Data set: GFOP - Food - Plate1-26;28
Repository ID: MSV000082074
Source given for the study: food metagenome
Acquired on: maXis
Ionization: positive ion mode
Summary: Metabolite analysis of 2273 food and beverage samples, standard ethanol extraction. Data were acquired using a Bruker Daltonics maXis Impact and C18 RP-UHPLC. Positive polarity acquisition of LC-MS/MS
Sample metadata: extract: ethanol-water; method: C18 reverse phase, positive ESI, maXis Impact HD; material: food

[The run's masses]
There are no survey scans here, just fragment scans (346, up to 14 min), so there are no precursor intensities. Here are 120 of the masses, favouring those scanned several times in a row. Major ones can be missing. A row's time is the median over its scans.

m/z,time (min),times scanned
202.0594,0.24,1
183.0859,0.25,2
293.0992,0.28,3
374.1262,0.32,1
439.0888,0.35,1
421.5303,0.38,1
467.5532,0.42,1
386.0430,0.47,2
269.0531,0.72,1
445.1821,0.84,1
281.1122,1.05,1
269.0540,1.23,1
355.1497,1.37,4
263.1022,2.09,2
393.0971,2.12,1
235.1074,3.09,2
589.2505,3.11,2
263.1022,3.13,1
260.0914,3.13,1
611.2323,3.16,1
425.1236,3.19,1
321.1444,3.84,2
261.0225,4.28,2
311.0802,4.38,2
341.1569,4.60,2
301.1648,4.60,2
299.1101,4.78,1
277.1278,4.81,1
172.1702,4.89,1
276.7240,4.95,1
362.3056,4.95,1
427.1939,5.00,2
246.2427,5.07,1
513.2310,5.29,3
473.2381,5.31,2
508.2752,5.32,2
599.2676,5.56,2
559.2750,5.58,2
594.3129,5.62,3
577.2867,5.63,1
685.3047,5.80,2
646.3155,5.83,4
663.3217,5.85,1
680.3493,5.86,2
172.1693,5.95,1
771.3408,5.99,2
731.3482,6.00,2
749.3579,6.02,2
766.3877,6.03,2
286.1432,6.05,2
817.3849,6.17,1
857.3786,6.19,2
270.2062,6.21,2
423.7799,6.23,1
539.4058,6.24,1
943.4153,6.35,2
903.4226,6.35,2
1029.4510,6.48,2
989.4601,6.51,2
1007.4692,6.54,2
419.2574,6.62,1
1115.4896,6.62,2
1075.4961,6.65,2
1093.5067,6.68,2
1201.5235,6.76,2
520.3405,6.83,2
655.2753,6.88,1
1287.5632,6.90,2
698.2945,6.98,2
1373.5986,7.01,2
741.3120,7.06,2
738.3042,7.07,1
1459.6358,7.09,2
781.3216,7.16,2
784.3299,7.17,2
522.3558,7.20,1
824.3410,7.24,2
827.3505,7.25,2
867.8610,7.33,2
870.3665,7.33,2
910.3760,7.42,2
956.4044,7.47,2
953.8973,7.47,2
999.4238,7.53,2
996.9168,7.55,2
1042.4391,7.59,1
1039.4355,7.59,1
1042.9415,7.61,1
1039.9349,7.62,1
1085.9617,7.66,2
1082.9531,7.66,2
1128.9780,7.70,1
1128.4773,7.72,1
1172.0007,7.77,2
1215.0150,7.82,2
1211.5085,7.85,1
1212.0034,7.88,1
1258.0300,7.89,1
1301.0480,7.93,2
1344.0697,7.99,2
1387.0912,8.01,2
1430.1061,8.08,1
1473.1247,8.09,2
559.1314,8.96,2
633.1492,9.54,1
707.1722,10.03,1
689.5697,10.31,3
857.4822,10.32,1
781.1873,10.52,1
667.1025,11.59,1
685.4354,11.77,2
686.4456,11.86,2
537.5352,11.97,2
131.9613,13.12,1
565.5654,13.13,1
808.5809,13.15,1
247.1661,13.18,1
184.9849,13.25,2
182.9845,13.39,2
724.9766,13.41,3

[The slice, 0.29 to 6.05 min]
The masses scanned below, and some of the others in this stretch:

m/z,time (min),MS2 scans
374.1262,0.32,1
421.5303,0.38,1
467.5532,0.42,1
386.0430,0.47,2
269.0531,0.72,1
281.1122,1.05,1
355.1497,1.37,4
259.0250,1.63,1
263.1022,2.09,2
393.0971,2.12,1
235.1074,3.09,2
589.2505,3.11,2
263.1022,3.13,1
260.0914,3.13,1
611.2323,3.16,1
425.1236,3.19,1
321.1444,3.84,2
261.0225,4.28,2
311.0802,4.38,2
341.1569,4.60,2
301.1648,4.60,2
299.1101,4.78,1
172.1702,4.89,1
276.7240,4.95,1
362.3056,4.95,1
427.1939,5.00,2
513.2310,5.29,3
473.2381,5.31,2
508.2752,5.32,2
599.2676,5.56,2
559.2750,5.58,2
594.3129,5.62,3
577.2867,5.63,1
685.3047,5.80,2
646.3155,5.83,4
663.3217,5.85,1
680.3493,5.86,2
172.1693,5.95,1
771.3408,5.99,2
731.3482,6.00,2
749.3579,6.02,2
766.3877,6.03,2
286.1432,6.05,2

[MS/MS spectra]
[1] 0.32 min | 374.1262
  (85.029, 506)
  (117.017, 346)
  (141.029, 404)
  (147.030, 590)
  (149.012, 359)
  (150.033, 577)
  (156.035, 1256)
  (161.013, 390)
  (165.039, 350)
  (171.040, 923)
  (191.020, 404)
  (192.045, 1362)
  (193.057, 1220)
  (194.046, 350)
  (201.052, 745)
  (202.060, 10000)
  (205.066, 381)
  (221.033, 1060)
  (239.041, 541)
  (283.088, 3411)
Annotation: Low-mass fragments fit 171.040 C6H7N2O4+, 85.029 C4H5O2+. No confident formula. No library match.

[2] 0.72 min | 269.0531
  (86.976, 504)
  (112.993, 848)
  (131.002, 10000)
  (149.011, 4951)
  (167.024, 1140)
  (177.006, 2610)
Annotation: Likely metal adduct ion. Estimated probability 0.70.

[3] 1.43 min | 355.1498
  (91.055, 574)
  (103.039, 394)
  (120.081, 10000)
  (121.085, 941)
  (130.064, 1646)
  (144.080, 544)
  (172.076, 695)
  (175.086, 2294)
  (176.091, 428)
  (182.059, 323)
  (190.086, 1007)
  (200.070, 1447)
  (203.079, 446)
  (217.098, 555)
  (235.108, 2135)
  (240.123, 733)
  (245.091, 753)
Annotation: [M+H]+ of C16H22N2O7; probably NC(CC(=O)O)C(=O)NC(Cc1ccccc1)C(=O)OCC(O)CO or a near isomer. Estimated probability 0.77. Likely class: Carboxylic acids and derivatives.
Peak assignments: 91.055 = C7H7+ | 120.081 = C8H10N+ | 130.064 = C9H8N+ | 144.080 = C10H10N+ | 172.076 = C11H10NO+ | 175.086 = C10H11N2O+ | 190.086 = C11H12NO2+ | 217.098 = C12H13N2O2+ | 235.108 = C12H15N2O3+ | 240.123 = C12H18NO4+ | 245.091 = C13H13N2O3+

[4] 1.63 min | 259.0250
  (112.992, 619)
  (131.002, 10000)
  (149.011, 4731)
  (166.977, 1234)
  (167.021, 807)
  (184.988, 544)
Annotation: Likely metal adduct ion. Estimated probability 0.82.

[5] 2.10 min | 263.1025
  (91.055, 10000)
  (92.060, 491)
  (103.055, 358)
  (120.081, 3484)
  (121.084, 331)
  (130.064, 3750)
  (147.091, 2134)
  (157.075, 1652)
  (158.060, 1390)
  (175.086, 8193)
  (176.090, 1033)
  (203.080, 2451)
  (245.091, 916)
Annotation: [M+H]+ of C13H14N2O4; probably O=C(O)CC1NC(=O)C(Cc2ccccc2)NC1=O or a near isomer. Estimated probability 0.71. Likely class: Carboxylic acids and derivatives.
Peak assignments: 91.055 = C7H7+ | 120.081 = C8H10N+ | 130.064 = C9H8N+ | 147.091 = C9H11N2+ | 157.075 = C10H9N2+ | 158.060 = C10H8NO+ | 175.086 = C10H11N2O+ (C3H4O3 lost) | 203.080 = C11H11N2O2+ (C2H4O2 lost) | 245.091 = C13H13N2O3+ (H2O lost)

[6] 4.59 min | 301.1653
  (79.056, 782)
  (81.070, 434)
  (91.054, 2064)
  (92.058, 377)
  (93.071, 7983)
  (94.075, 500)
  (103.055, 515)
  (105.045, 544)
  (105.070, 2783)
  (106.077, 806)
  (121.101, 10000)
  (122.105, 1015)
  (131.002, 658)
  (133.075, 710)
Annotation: Likely formula C15H24O6 ([M+H]+, ion C15H25O6+). Estimated probability 0.86.
Peak assignments: 81.070 = C6H9+ | 91.054 = C7H7+ | 93.071 = C7H9+ | 103.055 = C8H7+ | 105.070 = C8H9+ | 121.101 = C9H13+

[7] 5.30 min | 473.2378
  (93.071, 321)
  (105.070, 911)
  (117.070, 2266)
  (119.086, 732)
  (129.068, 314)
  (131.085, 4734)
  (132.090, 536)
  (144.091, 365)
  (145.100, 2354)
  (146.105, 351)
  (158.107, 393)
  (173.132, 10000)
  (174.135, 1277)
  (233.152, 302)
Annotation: Composition C23H37O10+; not identified further. Estimated probability 0.99.
Peak assignments: 105.070 = C8H9+ | 117.070 = C9H9+ | 119.086 = C9H11+ | 131.085 = C10H11+ | 145.100 = C11H13+ | 173.132 = C13H17+

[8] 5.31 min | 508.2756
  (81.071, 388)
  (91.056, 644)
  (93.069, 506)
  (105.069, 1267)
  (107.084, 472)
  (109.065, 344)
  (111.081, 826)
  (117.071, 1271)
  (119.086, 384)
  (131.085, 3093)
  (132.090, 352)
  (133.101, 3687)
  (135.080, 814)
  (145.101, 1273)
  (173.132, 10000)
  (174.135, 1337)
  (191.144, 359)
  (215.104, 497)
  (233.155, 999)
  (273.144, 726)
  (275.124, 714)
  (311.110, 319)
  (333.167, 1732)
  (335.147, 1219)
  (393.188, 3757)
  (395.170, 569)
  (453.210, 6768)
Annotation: Low-mass fragments fit 173.132 C13H17+, 145.101 C11H13+, 133.101 C10H13+, 131.085 C10H11+, 111.081 C7H11O+, 105.069 C8H9+, 93.069 C7H9+. No confident formula. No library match.

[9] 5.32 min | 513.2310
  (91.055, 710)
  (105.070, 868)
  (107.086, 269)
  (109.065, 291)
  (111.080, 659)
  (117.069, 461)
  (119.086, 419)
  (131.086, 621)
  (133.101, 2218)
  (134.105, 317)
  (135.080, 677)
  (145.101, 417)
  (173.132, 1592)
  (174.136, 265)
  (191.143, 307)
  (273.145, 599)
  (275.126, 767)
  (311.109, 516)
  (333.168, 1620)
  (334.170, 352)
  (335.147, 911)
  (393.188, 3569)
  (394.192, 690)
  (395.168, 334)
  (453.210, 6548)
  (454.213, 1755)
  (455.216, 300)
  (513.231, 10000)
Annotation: Best ion formula, uncertain: C23H38NaO11+. Estimated probability 0.59.
Peak assignments: 91.055 = C7H7+ | 105.070 = C8H9+ | 107.086 = C8H11+ | 109.065 = C7H9O+ | 111.080 = C7H11O+ | 117.069 = C9H9+ | 119.086 = C9H11+ | 131.086 = C10H11+ | 133.101 = C10H13+ | 135.080 = C9H11O+ | 145.101 = C11H13+ | 173.132 = C13H17+ | 191.143 = C13H19O+ | 273.145 = C15H22NaO3+ | 311.109 = C13H20NaO7+ | 333.168 = C17H26NaO5+ | 335.147 = C16H24NaO6+ | 453.210 = C21H34NaO9+ (C2H4O2 lost) | 513.231 = precursor

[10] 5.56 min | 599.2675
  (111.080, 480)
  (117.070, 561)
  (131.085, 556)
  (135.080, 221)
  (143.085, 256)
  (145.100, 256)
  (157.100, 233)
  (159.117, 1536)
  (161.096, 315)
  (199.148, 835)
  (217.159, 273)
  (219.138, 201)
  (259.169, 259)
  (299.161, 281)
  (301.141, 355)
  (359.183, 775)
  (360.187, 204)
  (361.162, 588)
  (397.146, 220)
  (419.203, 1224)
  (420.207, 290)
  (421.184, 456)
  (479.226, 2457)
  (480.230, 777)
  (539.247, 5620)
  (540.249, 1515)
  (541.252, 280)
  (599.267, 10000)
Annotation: Best ion formula, uncertain: C27H44NaO13+. Estimated probability 0.53.
Peak assignments: 111.080 = C7H11O+ | 117.070 = C9H9+ | 131.085 = C10H11+ | 143.085 = C11H11+ | 145.100 = C11H13+ | 157.100 = C12H13+ | 159.117 = C12H15+ | 161.096 = C11H13O+ | 199.148 = C15H19+ | 217.159 = C15H21O+ | 259.169 = C17H23O2+ | 299.161 = C17H24NaO3+ | 359.183 = C19H28NaO5+ | 361.162 = C18H26NaO6+ | 419.203 = C21H32NaO7+ | 421.184 = C20H30NaO8+ | 539.247 = C25H40NaO11+ (C2H4O2 lost) | 599.267 = precursor

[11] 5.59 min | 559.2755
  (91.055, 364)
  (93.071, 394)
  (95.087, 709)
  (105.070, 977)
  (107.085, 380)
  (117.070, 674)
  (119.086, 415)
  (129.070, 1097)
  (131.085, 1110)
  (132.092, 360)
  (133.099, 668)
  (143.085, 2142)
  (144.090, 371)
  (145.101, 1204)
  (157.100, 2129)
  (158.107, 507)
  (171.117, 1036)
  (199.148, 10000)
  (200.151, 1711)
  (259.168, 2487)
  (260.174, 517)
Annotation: Best ion formula, uncertain: C27H43O12+. Estimated probability 0.70.
Peak assignments: 105.070 = C8H9+ | 117.070 = C9H9+ | 119.086 = C9H11+ | 129.070 = C10H9+ | 131.085 = C10H11+ | 143.085 = C11H11+ | 145.101 = C11H13+ | 157.100 = C12H13+ | 171.117 = C13H15+ | 199.148 = C15H19+ | 259.168 = C17H23O2+

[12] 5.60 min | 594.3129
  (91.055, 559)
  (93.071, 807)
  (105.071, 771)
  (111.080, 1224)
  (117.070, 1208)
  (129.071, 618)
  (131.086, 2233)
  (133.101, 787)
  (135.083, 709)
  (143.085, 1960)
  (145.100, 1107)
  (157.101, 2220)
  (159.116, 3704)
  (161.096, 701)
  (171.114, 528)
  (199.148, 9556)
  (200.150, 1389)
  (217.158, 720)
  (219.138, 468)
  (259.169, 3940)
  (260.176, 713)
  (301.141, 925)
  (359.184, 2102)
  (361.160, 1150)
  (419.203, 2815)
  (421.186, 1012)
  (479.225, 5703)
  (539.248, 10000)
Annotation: Low-mass fragments fit 159.116 C12H15+, 157.101 C12H13+, 143.085 C11H11+, 133.101 C10H13+, 131.086 C10H11+, 117.070 C9H9+, 93.071 C7H9+, 91.055 C7H7+. No confident formula. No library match.

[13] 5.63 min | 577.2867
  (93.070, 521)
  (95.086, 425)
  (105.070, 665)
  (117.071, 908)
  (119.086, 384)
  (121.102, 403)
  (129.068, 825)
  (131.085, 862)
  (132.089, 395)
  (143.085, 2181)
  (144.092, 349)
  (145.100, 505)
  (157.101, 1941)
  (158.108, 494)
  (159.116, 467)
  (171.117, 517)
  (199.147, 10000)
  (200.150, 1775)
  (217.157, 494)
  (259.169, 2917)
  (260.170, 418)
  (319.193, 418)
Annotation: Low-mass fragments fit 171.117 C13H15+, 157.101 C12H13+, 143.085 C11H11+, 131.085 C10H11+, 105.070 C8H9+, 93.070 C7H9+. No confident formula. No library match.

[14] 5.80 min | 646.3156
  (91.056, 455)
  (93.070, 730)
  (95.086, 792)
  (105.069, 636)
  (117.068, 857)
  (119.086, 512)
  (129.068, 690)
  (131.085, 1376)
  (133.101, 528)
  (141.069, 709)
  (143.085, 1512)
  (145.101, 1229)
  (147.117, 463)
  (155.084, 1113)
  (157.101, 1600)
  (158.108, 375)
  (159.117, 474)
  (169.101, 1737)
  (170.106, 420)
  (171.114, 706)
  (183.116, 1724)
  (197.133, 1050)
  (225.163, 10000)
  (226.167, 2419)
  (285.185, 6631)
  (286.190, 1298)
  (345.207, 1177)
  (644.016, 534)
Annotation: Low-mass fragments fit 169.101 C13H13+, 157.101 C12H13+, 145.101 C11H13+, 143.085 C11H11+, 133.101 C10H13+, 131.085 C10H11+, 119.086 C9H11+, 95.086 C7H11+, 93.070 C7H9+. No confident formula. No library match.

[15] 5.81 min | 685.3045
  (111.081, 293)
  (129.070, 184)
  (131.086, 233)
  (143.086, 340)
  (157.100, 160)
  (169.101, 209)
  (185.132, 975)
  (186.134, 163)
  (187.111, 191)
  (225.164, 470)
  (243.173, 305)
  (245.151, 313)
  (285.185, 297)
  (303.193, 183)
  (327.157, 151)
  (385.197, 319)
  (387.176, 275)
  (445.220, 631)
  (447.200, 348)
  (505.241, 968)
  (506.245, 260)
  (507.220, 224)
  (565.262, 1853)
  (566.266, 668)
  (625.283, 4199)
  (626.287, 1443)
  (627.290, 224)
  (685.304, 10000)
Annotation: Losses from the precursor: C2H4O2 to 625.283, C6H12O6 to 505.241. Low-mass fragments fit 143.086 C11H11+, 131.086 C10H11+, 111.081 C7H11O+. No confident formula. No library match.

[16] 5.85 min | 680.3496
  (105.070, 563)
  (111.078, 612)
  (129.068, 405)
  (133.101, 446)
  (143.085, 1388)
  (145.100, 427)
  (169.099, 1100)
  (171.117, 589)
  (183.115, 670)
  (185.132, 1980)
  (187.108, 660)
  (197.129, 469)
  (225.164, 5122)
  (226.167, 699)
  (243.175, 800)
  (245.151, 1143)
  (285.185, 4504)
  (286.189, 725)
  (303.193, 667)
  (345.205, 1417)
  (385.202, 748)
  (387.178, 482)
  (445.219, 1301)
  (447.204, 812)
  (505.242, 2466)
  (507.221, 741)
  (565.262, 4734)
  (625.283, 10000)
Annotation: Low-mass fragments fit 171.117 C13H15+, 143.085 C11H11+, 105.070 C8H9+. No confident formula. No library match.

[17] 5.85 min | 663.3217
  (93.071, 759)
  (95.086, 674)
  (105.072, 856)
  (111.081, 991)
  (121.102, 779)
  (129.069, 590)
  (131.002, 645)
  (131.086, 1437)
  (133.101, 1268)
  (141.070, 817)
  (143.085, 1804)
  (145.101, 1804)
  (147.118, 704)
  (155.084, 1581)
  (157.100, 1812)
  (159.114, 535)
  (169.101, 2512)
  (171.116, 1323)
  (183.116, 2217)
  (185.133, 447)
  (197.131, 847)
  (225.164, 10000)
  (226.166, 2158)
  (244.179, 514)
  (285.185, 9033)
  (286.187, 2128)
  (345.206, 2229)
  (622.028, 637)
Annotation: Low-mass fragments fit 169.101 C13H13+, 157.100 C12H13+, 145.101 C11H13+, 143.085 C11H11+, 141.070 C11H9+, 133.101 C10H13+, 131.086 C10H11+, 129.069 C10H9+, 121.102 C9H13+, 95.086 C7H11+, 93.071 C7H9+. No confident formula. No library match.

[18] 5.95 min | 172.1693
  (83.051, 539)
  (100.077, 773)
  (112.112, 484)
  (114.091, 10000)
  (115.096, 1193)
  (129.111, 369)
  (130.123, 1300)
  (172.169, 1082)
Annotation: Likely formula C10H21NO ([M+H]+, ion C10H22NO+). Estimated probability 0.98.
Ranked candidates for C10H21NO [M+H]+: WS-23, CNC(=O)C(C)(C(C)C)C(C)C (0.26) | not listed (0.74)
Peak assignments: 112.112 = C7H14N+ (C3H8O lost) | 114.091 = C6H12NO+ (C4H10 lost) | 130.123 = C7H16NO+ (C3H6 lost) | 172.169 = precursor

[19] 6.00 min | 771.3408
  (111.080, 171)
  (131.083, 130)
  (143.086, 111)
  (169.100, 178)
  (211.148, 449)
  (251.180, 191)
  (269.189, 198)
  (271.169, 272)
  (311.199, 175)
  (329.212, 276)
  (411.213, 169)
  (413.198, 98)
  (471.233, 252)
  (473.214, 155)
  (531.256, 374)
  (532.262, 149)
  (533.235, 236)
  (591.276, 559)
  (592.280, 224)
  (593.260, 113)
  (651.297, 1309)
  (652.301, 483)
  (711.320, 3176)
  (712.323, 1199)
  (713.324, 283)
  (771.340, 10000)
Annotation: Losses from the precursor: C2H4O2 to 711.320, C6H12O6 to 591.276. Low-mass fragments fit 169.100 C13H13+. No confident formula. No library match.

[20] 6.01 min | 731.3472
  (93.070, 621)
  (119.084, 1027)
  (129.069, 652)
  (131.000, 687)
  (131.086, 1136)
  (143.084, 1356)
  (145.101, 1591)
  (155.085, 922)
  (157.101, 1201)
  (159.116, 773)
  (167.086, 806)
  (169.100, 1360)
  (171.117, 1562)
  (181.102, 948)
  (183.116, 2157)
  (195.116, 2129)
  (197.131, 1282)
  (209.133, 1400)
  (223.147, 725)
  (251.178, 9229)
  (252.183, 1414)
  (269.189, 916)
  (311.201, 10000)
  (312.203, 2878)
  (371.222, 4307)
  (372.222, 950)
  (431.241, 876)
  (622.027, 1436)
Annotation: Low-mass fragments fit 171.117 C13H15+, 159.116 C12H15+, 157.101 C12H13+, 155.085 C12H11+, 145.101 C11H13+, 131.086 C10H11+, 93.070 C7H9+. Candidate ion formulas, none certain: C33H56NaO16+ 0.17. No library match.

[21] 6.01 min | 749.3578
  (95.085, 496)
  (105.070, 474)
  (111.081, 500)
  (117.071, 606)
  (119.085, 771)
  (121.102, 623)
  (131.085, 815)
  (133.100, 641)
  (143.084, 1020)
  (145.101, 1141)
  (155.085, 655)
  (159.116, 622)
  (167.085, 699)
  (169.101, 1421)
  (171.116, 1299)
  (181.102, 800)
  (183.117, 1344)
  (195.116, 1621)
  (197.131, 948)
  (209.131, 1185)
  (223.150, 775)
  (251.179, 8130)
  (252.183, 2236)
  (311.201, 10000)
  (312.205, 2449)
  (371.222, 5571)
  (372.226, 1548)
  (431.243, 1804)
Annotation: Low-mass fragments fit 171.116 C13H15+, 169.101 C13H13+, 159.116 C12H15+, 155.085 C12H11+, 145.101 C11H13+, 131.085 C10H11+, 121.102 C9H13+, 119.085 C9H11+, 117.071 C9H9+, 111.081 C7H11O+. No confident formula. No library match.

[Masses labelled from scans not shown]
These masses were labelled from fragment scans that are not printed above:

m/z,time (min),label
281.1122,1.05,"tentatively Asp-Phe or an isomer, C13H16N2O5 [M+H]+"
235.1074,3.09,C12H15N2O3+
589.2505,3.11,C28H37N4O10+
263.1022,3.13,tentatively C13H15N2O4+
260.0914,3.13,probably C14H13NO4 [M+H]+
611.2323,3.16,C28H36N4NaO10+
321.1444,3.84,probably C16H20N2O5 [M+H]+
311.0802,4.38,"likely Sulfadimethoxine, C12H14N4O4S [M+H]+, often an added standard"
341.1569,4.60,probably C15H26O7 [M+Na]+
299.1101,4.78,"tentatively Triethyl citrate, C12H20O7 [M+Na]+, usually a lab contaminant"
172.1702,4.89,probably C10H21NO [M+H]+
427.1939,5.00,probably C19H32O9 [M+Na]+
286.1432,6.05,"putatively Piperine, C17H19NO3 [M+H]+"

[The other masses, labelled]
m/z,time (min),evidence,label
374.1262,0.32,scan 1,unknown
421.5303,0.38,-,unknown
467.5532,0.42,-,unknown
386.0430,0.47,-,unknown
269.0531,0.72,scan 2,probably a metal adduct ion
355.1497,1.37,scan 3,"likely NC(CC(=O)O)C(=O)NC(Cc1ccccc1)C(=O)OCC(O)CO or an isomer, C16H22N2O7 [M+H]+"
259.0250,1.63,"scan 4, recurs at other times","probably a metal adduct ion (perhaps background, or a peak's tail)"
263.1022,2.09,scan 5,"likely O=C(O)CC1NC(=O)C(Cc2ccccc2)NC1=O or an isomer, C13H14N2O4 [M+H]+"
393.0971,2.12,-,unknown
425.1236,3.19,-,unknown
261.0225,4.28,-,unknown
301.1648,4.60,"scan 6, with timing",probably [M+H-H2O]+ of the molecule that gives 341.1569 (C15H26O7)
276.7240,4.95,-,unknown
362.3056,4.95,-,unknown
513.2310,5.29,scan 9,tentatively C23H38NaO11+
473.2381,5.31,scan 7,C23H37O10+
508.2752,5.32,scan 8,unknown
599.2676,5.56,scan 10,tentatively C27H44NaO13+
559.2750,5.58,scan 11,tentatively C27H43O12+
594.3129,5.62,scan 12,unknown
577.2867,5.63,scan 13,unknown
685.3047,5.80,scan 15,unknown
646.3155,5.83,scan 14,unknown
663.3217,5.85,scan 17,unknown
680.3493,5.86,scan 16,unknown
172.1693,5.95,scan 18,probably C10H21NO [M+H]+
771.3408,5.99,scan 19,unknown
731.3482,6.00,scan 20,unknown
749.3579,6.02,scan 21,unknown
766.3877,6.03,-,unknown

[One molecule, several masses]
- At 4.60 min, 2 masses probably come from one molecule, C15H26O7: 341.1569 [M+Na]+ and 301.1648 [M+H-H2O]+.